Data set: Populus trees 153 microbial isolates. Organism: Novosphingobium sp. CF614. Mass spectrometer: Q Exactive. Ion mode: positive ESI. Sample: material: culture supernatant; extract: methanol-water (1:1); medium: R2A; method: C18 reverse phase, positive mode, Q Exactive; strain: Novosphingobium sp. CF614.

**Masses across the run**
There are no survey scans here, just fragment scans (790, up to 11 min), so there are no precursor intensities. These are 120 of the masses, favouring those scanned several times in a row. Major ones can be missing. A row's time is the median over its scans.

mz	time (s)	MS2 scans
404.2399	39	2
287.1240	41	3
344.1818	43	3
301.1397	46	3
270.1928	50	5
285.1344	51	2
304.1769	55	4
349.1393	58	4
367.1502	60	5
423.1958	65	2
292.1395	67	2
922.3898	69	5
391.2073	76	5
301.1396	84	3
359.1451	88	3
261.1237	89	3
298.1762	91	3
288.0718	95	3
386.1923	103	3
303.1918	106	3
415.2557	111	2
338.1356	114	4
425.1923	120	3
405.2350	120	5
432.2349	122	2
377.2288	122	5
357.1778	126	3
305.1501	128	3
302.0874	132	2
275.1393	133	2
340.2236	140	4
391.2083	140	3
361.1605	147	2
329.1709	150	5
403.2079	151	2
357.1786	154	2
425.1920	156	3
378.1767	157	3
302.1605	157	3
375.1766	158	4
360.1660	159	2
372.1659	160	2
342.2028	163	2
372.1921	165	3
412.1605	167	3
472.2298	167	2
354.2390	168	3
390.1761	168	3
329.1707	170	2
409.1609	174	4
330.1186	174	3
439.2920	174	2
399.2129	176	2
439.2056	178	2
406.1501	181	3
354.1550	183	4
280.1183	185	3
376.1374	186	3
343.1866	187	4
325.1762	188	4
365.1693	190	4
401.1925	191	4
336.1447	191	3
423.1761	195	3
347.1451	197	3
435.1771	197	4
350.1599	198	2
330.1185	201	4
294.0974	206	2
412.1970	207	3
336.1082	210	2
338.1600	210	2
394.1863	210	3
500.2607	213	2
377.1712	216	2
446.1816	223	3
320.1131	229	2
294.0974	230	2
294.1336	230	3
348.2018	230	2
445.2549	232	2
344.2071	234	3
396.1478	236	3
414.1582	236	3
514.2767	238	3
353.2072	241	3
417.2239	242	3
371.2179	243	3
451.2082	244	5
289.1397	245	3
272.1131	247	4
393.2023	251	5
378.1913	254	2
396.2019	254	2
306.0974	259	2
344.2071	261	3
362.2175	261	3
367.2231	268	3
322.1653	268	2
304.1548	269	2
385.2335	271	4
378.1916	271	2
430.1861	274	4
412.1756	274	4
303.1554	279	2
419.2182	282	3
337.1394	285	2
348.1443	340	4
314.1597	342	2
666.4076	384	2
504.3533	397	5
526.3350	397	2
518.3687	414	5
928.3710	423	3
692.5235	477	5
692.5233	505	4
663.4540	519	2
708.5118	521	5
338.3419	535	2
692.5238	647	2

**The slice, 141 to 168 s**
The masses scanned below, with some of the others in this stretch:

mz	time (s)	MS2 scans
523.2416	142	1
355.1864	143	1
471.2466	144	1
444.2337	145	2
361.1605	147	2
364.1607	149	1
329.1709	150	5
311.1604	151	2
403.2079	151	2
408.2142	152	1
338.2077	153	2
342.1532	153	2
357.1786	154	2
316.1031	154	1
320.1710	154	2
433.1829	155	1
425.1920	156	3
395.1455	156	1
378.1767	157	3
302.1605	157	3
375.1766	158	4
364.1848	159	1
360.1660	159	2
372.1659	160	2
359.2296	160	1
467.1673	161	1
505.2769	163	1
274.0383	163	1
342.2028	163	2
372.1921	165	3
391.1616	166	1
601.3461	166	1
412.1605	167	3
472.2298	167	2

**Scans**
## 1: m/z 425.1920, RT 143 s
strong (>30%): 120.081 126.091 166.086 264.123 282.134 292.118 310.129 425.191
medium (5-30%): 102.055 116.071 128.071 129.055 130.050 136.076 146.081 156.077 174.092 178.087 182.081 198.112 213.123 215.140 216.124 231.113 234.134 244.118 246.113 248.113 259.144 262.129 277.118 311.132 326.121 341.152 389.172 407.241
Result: Tentative composition C20H29N2O8+.
Peak formulas, by exact mass: 102.055 C4H8NO2+ | 116.071 C5H10NO2+ | 120.081 C8H10N+ | 126.091 C7H12NO+ | 128.071 C6H10NO2+ | 129.055 C6H9O3+ | 130.050 C5H8NO3+ | 136.076 C8H10NO+ | 146.081 C6H12NO3+ | 166.086 C9H12NO2+ | 174.092 C11H12NO+ | 178.087 C10H12NO2+ | 182.081 C9H12NO3+ | 198.112 C10H16NO3+ | 213.123 C10H17N2O3+ | 215.140 C10H19N2O3+ | 216.124 C10H18NO4+ | 231.113 C13H15N2O2+ loss of C7H14O6 | 234.134 C10H20NO5+ loss of C10H9NO3 | 244.118 C11H18NO5+ loss of C9H11NO3 | 246.113 C14H16NO3+ loss of C6H13NO5 | 248.113 C10H18NO6+ loss of C10H11NO2 | 259.144 C15H19N2O2+ loss of C5H10O6 | 262.129 C11H20NO6+ loss of C9H9NO2 | 264.123 C14H18NO4+ loss of C6H11NO4 | 277.118 C14H17N2O4+ loss of C6H12O4 | 282.134 C14H20NO5+ loss of C6H9NO3 | 292.118 C15H18NO5+ loss of C5H11NO3 | 310.129 C15H20NO6+ loss of C5H9NO2 | 389.172 C20H25N2O6+ loss of 2 H2O | 425.191 C20H29N2O8+ (precursor)
Candidates for C20H28N2O8 [M+H]+, with the chance of each: CC(O)CCC(=O)CC(NC(C)C(=O)NC(Cc1ccc(O)cc1)C(=O)O)C(=O)O: 0.19 | none of these: 0.81

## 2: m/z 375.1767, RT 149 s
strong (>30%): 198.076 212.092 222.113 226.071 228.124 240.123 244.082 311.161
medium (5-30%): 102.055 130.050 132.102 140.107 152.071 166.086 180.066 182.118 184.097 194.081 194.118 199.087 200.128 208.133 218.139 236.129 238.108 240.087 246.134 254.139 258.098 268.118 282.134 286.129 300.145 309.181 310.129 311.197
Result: Ion C16H27N2O8+, likely [M+H]+ of C16H26N2O8; structure open. A better scan would help confirm this.
Peak formulas, by exact mass: 102.055 C4H8NO2+ | 130.050 C5H8NO3+ | 132.102 C6H14NO2+ | 140.107 C8H14NO+ | 152.071 C8H10NO2+ | 166.086 C9H12NO2+ | 180.066 C9H10NO3+ loss of C7H17NO5 | 182.118 C10H16NO2+ loss of C6H11NO6 | 184.097 C9H14NO3+ loss of C7H13NO5 | 194.081 C10H12NO3+ loss of C6H15NO5 | 194.118 C11H16NO2+ loss of C5H11NO6 | 198.076 C9H12NO4+ loss of C7H15NO4 | 199.087 C12H11N2O+ | 200.128 C10H18NO3+ loss of C6H9NO5 | 208.133 C12H18NO2+ loss of C4H9NO6 | 212.092 C10H14NO4+ loss of C6H13NO4 | 218.139 C10H20NO4+ loss of C6H7NO4 | 222.113 C12H16NO3+ loss of C4H11NO5 | 226.071 C10H12NO5+ loss of C6H15NO3 | 228.124 C11H18NO4+ loss of C5H9NO4 | 236.129 C13H18NO3+ loss of C3H9NO5 | 238.108 C12H16NO4+ loss of C4H11NO4 | 240.087 C11H14NO5+ loss of C5H13NO3 | 240.123 C12H18NO4+ loss of C4H9NO4 | 244.082 C10H14NO6+ loss of C6H13NO2 | 246.134 C11H20NO5+ loss of C5H7NO3 | 254.139 C13H20NO4+ loss of C3H7NO4 | 258.098 C11H16NO6+ loss of C5H11NO2 | 268.118 C13H18NO5+ loss of C3H9NO3 | 282.134 C14H20NO5+ loss of C2H7NO3 | 286.129 C13H20NO6+ loss of C3H7NO2 | 300.145 C14H22NO6+ loss of C2H5NO2 | 310.129 C15H20NO6+ | 311.161 C15H23N2O5+ loss of CH2O2 + H2O

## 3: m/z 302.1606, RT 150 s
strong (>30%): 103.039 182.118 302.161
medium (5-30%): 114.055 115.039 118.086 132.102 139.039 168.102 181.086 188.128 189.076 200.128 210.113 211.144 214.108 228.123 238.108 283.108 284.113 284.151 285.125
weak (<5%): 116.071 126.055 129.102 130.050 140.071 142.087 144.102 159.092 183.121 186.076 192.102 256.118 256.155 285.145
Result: Ion formula C14H24NO6+; adduct and structure open.
Peak formulas, by exact mass: 103.039 C4H7O3+ loss of C10H17NO3 | 114.055 C5H8NO2+ loss of C9H16O4 | 115.039 C5H7O3+ loss of C9H17NO3 | 116.071 C5H10NO2+ loss of C9H14O4 | 118.086 C5H12NO2+ loss of C9H12O4 | 132.102 C6H14NO2+ loss of C8H10O4 | 139.039 C7H7O3+ loss of C7H17NO3 | 142.087 C7H12NO2+ loss of C7H12O4 | 144.102 C7H14NO2+ loss of C7H10O4 | 168.102 C9H14NO2+ loss of C5H10O4 | 181.086 C10H13O3+ loss of C4H11NO3 | 182.118 C10H16NO2+ loss of C4H8O4 | 188.128 C9H18NO3+ loss of C5H6O3 | 189.076 C8H13O5+ loss of C6H11NO | 200.128 C10H18NO3+ loss of C4H6O3 | 210.113 C11H16NO3+ loss of C3H8O3 | 214.108 C10H16NO4+ loss of C4H8O2 | 228.123 C11H18NO4+ loss of C3H6O2 | 238.108 C12H16NO4+ | 256.118 C12H18NO5+ loss of C2H6O | 256.155 C13H22NO4+ loss of CH2O2 | 302.161 C14H24NO6+ (precursor)

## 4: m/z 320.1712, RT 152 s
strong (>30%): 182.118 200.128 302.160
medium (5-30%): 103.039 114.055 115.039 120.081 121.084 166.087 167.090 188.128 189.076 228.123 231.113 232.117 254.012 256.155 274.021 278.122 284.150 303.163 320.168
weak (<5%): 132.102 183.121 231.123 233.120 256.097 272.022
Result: Ion C14H26NO7+, likely [M+H]+ of C14H25NO7; structure open. Class: Carboxylic acids and derivatives.
Peak formulas, by exact mass: 103.039 C4H7O3+ | 114.055 C5H8NO2+ | 115.039 C5H7O3+ | 120.081 C8H10N+ | 166.087 C9H12NO2+ | 182.118 C10H16NO2+ loss of C4H10O5 | 188.128 C9H18NO3+ loss of C5H8O4 | 189.076 C8H13O5+ loss of C6H13NO2 | 200.128 C10H18NO3+ loss of C4H8O4 | 228.123 C11H18NO4+ loss of C3H8O3 | 256.155 C13H22NO4+ loss of CH2O2 + H2O | 284.150 C14H22NO5+ loss of 2 H2O | 302.160 C14H24NO6+ loss of H2O | 320.168 C14H26NO7+ (precursor)

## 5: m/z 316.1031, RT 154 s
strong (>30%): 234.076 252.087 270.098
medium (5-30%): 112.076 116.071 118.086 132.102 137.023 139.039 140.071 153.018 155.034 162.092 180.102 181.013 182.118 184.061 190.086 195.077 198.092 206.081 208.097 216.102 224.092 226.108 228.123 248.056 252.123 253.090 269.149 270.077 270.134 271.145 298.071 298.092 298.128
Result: Ion formula C13H18NO8+; adduct and structure open. Class: Carboxylic acids and derivatives.
Peak formulas, by exact mass: 112.076 C6H10NO+ | 116.071 C5H10NO2+ | 118.086 C5H12NO2+ loss of C8H6O6 | 132.102 C6H14NO2+ loss of C7H4O6 | 137.023 C7H5O3+ loss of C6H13NO5 | 139.039 C7H7O3+ loss of C6H11NO5 | 140.071 C7H10NO2+ loss of C6H8O6 | 153.018 C7H5O4+ loss of C6H13NO4 | 155.034 C7H7O4+ loss of C6H11NO4 | 162.092 C10H12NO+ loss of C3H6O7 | 180.102 C10H14NO2+ loss of C3H4O6 | 181.013 C8H5O5+ loss of C5H13NO3 | 182.118 C10H16NO2+ loss of C3H2O6 | 184.061 C8H10NO4+ loss of C5H8O4 | 190.086 C11H12NO2+ loss of C2H6O6 | 206.081 C11H12NO3+ loss of C2H6O5 | 208.097 C11H14NO3+ loss of C2H4O5 | 224.092 C11H14NO4+ loss of C2H4O4 | 226.108 C11H16NO4+ loss of C2H2O4 | 228.123 C11H18NO4+ loss of C2O4 | 234.076 C12H12NO4+ | 248.056 C12H10NO5+ | 252.087 C12H14NO5+ loss of CH2O2 + H2O | 270.098 C12H16NO6+ loss of CH2O2 | 298.092 C13H16NO7+ loss of H2O

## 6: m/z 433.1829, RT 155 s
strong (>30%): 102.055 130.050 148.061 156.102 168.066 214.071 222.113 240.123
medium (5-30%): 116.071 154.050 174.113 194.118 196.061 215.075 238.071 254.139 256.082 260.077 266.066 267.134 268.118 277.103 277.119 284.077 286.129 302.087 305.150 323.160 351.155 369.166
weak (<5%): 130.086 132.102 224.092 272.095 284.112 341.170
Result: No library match. Formula candidates: C18H29N2O10+, score 0.45. Neutral losses: CH2O2 + H2O to 369.166. By mass alone: 174.113 C8H16NO3+, 168.066 C8H10NO3+, 156.102 C8H14NO2+, 154.050 C7H8NO3+, 148.061 C5H10NO4+, 130.050 C5H8NO3+, 116.071 C5H10NO2+, 102.055 C4H8NO2+.

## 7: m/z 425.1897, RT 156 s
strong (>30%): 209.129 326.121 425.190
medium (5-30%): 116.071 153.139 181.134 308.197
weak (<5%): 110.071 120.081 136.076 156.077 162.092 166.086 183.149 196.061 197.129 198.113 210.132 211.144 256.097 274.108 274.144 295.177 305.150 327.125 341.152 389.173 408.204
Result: Ion C18H30N2NaO8+, likely [M+Na]+ of C18H30N2O8; structure open. Class: Carboxylic acids and derivatives. Another ion of the same compound would help confirm this.
Peak formulas, by exact mass: 116.071 C5H10NO2+ | 120.081 C8H10N+ | 153.139 C9H17N2+ | 162.092 C10H12NO+ | 166.086 C9H12NO2+ | 181.134 C10H17N2O+ | 197.129 C10H17N2O2+ | 209.129 C11H17N2O2+ | 211.144 C11H19N2O2+ | 305.150 C16H21N2O4+ | 326.121 C13H21NNaO7+ loss of C5H9NO | 425.190 C18H30N2NaO8+ (precursor)

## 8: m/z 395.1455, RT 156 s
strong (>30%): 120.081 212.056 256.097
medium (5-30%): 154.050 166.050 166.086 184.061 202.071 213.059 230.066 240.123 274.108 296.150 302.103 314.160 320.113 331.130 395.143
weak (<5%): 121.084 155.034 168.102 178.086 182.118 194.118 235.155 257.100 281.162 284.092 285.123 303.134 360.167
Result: Ion C18H23N2O8+, likely [M+H]+ of C18H22N2O8; structure open. Class: Carboxylic acids and derivatives.
Peak formulas, by exact mass: 120.081 C8H10N+ | 154.050 C7H8NO3+ | 166.050 C8H8NO3+ | 166.086 C9H12NO2+ | 184.061 C8H10NO4+ | 202.071 C8H12NO5+ loss of C10H11NO3 | 212.056 C9H10NO5+ loss of C9H13NO3 | 230.066 C9H12NO6+ loss of C9H11NO2 | 240.123 C12H18NO4+ loss of C6H5NO4 | 256.097 C15H14NO3+ loss of C3H9NO5 | 274.108 C15H16NO4+ loss of C3H7NO4 | 284.092 C16H14NO4+ | 285.123 C16H17N2O3+ loss of C2H6O5 | 296.150 C15H22NO5+ loss of C3HNO3 | 302.103 C16H16NO5+ loss of C2H7NO3 | 303.134 C16H19N2O4+ loss of C2H4O4 | 320.113 C16H18NO6+ loss of C2H5NO2 | 331.130 C17H19N2O5+ loss of CH2O2 + H2O | 395.143 C18H23N2O8+ (precursor)

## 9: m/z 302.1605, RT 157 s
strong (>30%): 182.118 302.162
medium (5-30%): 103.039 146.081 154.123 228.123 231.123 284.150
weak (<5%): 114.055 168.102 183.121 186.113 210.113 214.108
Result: Appears at about the same time as scan 4, and the two masses fit one molecule, C14H25NO7, as [M+H]+ there and [M+H-H2O]+ here. The ion is then C14H24NO6+.
Peak formulas, by exact mass: 103.039 C4H7O3+ loss of C10H17NO3 | 114.055 C5H8NO2+ loss of C9H16O4 | 146.081 C6H12NO3+ loss of C8H12O3 | 154.123 C9H16NO+ loss of C5H8O5 | 182.118 C10H16NO2+ loss of C4H8O4 | 186.113 C9H16NO3+ loss of C5H8O3 | 210.113 C11H16NO3+ loss of C3H8O3 | 214.108 C10H16NO4+ loss of C4H8O2 | 228.123 C11H18NO4+ loss of C3H6O2 | 231.123 C11H19O5+ loss of C3H5NO | 284.150 C14H22NO5+ loss of H2O | 302.162 C14H24NO6+ (precursor)

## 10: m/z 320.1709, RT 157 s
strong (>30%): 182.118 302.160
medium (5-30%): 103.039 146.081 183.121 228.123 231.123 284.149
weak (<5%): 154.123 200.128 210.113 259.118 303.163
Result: Ion C14H26NO7+, likely [M+H]+ of C14H25NO7; structure open. Class: Carboxylic acids and derivatives.
Peak formulas, by exact mass: 103.039 C4H7O3+ | 146.081 C6H12NO3+ loss of C8H14O4 | 154.123 C9H16NO+ loss of C5H10O6 | 182.118 C10H16NO2+ loss of C4H10O5 | 210.113 C11H16NO3+ | 228.123 C11H18NO4+ loss of C3H8O3 | 231.123 C11H19O5+ loss of C3H7NO2 | 284.149 C14H22NO5+ loss of 2 H2O | 302.160 C14H24NO6+ loss of H2O

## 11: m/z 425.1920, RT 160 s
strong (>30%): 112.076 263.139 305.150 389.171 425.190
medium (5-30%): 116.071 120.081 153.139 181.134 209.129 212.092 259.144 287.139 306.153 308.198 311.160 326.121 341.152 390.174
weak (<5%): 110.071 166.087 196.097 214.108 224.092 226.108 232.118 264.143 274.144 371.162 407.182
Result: Ion C20H29N2O8+, likely [M+H]+ of C20H28N2O8; structure open. Class: Carboxylic acids and derivatives.
Peak formulas, by exact mass: 112.076 C6H10NO+ | 116.071 C5H10NO2+ | 120.081 C8H10N+ | 153.139 C9H17N2+ | 181.134 C10H17N2O+ | 196.097 C10H14NO3+ | 209.129 C11H17N2O2+ | 212.092 C10H14NO4+ | 214.108 C10H16NO4+ | 224.092 C11H14NO4+ | 232.118 C10H18NO5+ loss of C10H11NO3 | 259.144 C15H19N2O2+ loss of C5H10O6 | 263.139 C14H19N2O3+ loss of C6H10O5 | 287.139 C16H19N2O3+ loss of C4H10O5 | 305.150 C16H21N2O4+ loss of C4H8O4 | 311.160 C15H23N2O5+ loss of C5H6O3 | 389.171 C20H25N2O6+ loss of 2 H2O | 407.182 C20H27N2O7+ loss of H2O | 425.190 C20H29N2O8+ (precursor)

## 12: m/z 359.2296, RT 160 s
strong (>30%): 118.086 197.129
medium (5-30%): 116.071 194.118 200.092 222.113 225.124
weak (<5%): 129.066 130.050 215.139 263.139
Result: Ion formula C16H31N4O5+; adduct and structure open.
Peak formulas, by exact mass: 116.071 C5H10NO2+ | 118.086 C5H12NO2+ | 194.118 C11H16NO2+ loss of C5H15N3O3 | 197.129 C10H17N2O2+ loss of C6H14N2O3 | 200.092 C9H14NO4+ loss of C7H17N3O | 225.124 C11H17N2O3+ loss of C5H14N2O2

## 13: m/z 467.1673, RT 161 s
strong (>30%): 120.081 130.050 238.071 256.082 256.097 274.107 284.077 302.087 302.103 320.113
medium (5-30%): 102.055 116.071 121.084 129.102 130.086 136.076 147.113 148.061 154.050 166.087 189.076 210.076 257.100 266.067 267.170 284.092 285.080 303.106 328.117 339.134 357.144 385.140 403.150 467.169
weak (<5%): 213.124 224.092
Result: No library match. Formula candidates: C21H27N2O10+, score 0.20. By mass alone: 154.050 C7H8NO3+, 148.061 C5H10NO4+, 147.113 C6H15N2O2+, 136.076 C8H10NO+, 130.086 C6H12NO2+, 130.050 C5H8NO3+, 129.102 C6H13N2O+, 120.081 C8H10N+, 116.071 C5H10NO2+, 102.055 C4H8NO2+. Possible markers: 120.081 (phenylalanine immonium).

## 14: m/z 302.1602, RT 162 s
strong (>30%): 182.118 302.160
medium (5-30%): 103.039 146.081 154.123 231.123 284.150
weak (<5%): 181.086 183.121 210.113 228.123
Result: Comes out with scan 4, and together they fit one molecule, C14H25NO7, as [M+H]+ there and [M+H-H2O]+ here. So this ion is probably C14H24NO6+.
Peak formulas, by exact mass: 103.039 C4H7O3+ loss of C10H17NO3 | 146.081 C6H12NO3+ loss of C8H12O3 | 154.123 C9H16NO+ loss of C5H8O5 | 182.118 C10H16NO2+ loss of C4H8O4 | 228.123 C11H18NO4+ loss of C3H6O2 | 231.123 C11H19O5+ loss of C3H5NO | 284.150 C14H22NO5+ loss of H2O | 302.160 C14H24NO6+ (precursor)

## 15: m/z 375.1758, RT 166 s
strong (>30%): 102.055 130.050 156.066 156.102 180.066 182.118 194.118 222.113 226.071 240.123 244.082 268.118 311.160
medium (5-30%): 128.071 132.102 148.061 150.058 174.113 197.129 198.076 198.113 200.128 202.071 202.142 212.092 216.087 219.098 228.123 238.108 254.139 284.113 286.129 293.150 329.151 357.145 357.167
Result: Ion C16H27N2O8+, likely [M+H]+ of C16H26N2O8; structure open.
Peak formulas, by exact mass: 102.055 C4H8NO2+ | 128.071 C6H10NO2+ | 130.050 C5H8NO3+ | 132.102 C6H14NO2+ | 148.061 C5H10NO4+ | 156.066 C7H10NO3+ | 156.102 C8H14NO2+ | 174.113 C8H16NO3+ | 180.066 C9H10NO3+ loss of C7H17NO5 | 182.118 C10H16NO2+ loss of C6H11NO6 | 194.118 C11H16NO2+ loss of C5H11NO6 | 197.129 C10H17N2O2+ loss of C6H10O6 | 198.076 C9H12NO4+ loss of C7H15NO4 | 198.113 C10H16NO3+ loss of C6H11NO5 | 200.128 C10H18NO3+ loss of C6H9NO5 | 202.071 C8H12NO5+ loss of C8H15NO3 | 212.092 C10H14NO4+ loss of C6H13NO4 | 216.087 C9H14NO5+ loss of C7H13NO3 | 219.098 C8H15N2O5+ loss of C8H12O3 | 222.113 C12H16NO3+ loss of C4H11NO5 | 226.071 C10H12NO5+ loss of C6H15NO3 | 228.123 C11H18NO4+ loss of C5H9NO4 | 238.108 C12H16NO4+ loss of C4H11NO4 | 240.123 C12H18NO4+ loss of C4H9NO4 | 244.082 C10H14NO6+ loss of C6H13NO2 | 254.139 C13H20NO4+ loss of C3H7NO4 | 268.118 C13H18NO5+ loss of C3H9NO3 | 284.113 C13H18NO6+ loss of C3H9NO2 | 286.129 C13H20NO6+ loss of C3H7NO2 | 293.150 C15H21N2O4+ | 311.160 C15H23N2O5+ loss of CH2O2 + H2O | 357.167 C16H25N2O7+ loss of H2O

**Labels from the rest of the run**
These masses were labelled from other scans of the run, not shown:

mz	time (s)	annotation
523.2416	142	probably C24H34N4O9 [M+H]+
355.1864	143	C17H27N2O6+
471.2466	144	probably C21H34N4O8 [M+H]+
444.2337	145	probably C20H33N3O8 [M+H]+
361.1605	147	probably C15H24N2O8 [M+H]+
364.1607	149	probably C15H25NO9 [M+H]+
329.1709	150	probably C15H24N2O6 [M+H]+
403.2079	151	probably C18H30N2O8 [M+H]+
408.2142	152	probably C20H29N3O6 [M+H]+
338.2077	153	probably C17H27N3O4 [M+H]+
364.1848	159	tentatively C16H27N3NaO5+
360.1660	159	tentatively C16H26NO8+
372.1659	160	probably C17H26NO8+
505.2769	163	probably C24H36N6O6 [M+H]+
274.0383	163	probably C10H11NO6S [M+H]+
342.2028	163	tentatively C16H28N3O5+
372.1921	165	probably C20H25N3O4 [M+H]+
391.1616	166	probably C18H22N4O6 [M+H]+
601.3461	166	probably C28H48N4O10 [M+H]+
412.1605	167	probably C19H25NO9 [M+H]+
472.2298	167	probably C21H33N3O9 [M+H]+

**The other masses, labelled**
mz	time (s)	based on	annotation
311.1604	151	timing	probably [M+H-H2O]+ of the molecule that gives 329.1709 (C15H24N2O6)
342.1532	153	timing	probably [M+Na]+ of the molecule that gives 320.1710 (C14H25NO7)
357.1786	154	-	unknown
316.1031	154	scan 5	C13H18NO8+
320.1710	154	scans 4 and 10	probably C14H25NO7 [M+H]+
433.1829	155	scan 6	unknown
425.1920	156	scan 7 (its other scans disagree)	probably C18H30N2O8 [M+Na]+
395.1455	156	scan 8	probably C18H22N2O8 [M+H]+
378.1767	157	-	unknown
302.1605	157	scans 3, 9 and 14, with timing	probably [M+H-H2O]+ of the molecule that gives 320.1710 (C14H25NO7)
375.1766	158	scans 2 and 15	probably C16H26N2O8 [M+H]+
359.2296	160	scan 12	C16H31N4O5+
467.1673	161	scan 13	unknown

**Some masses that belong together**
- At 150 s, 2 masses probably come from one molecule, C15H24N2O6: 329.1709 [M+H]+ and 311.1604 [M+H-H2O]+.
- At 154 s, 3 masses probably come from one molecule, C14H25NO7: 320.1710 [M+H]+, 342.1532 [M+Na]+ and 302.1605 [M+H-H2O]+.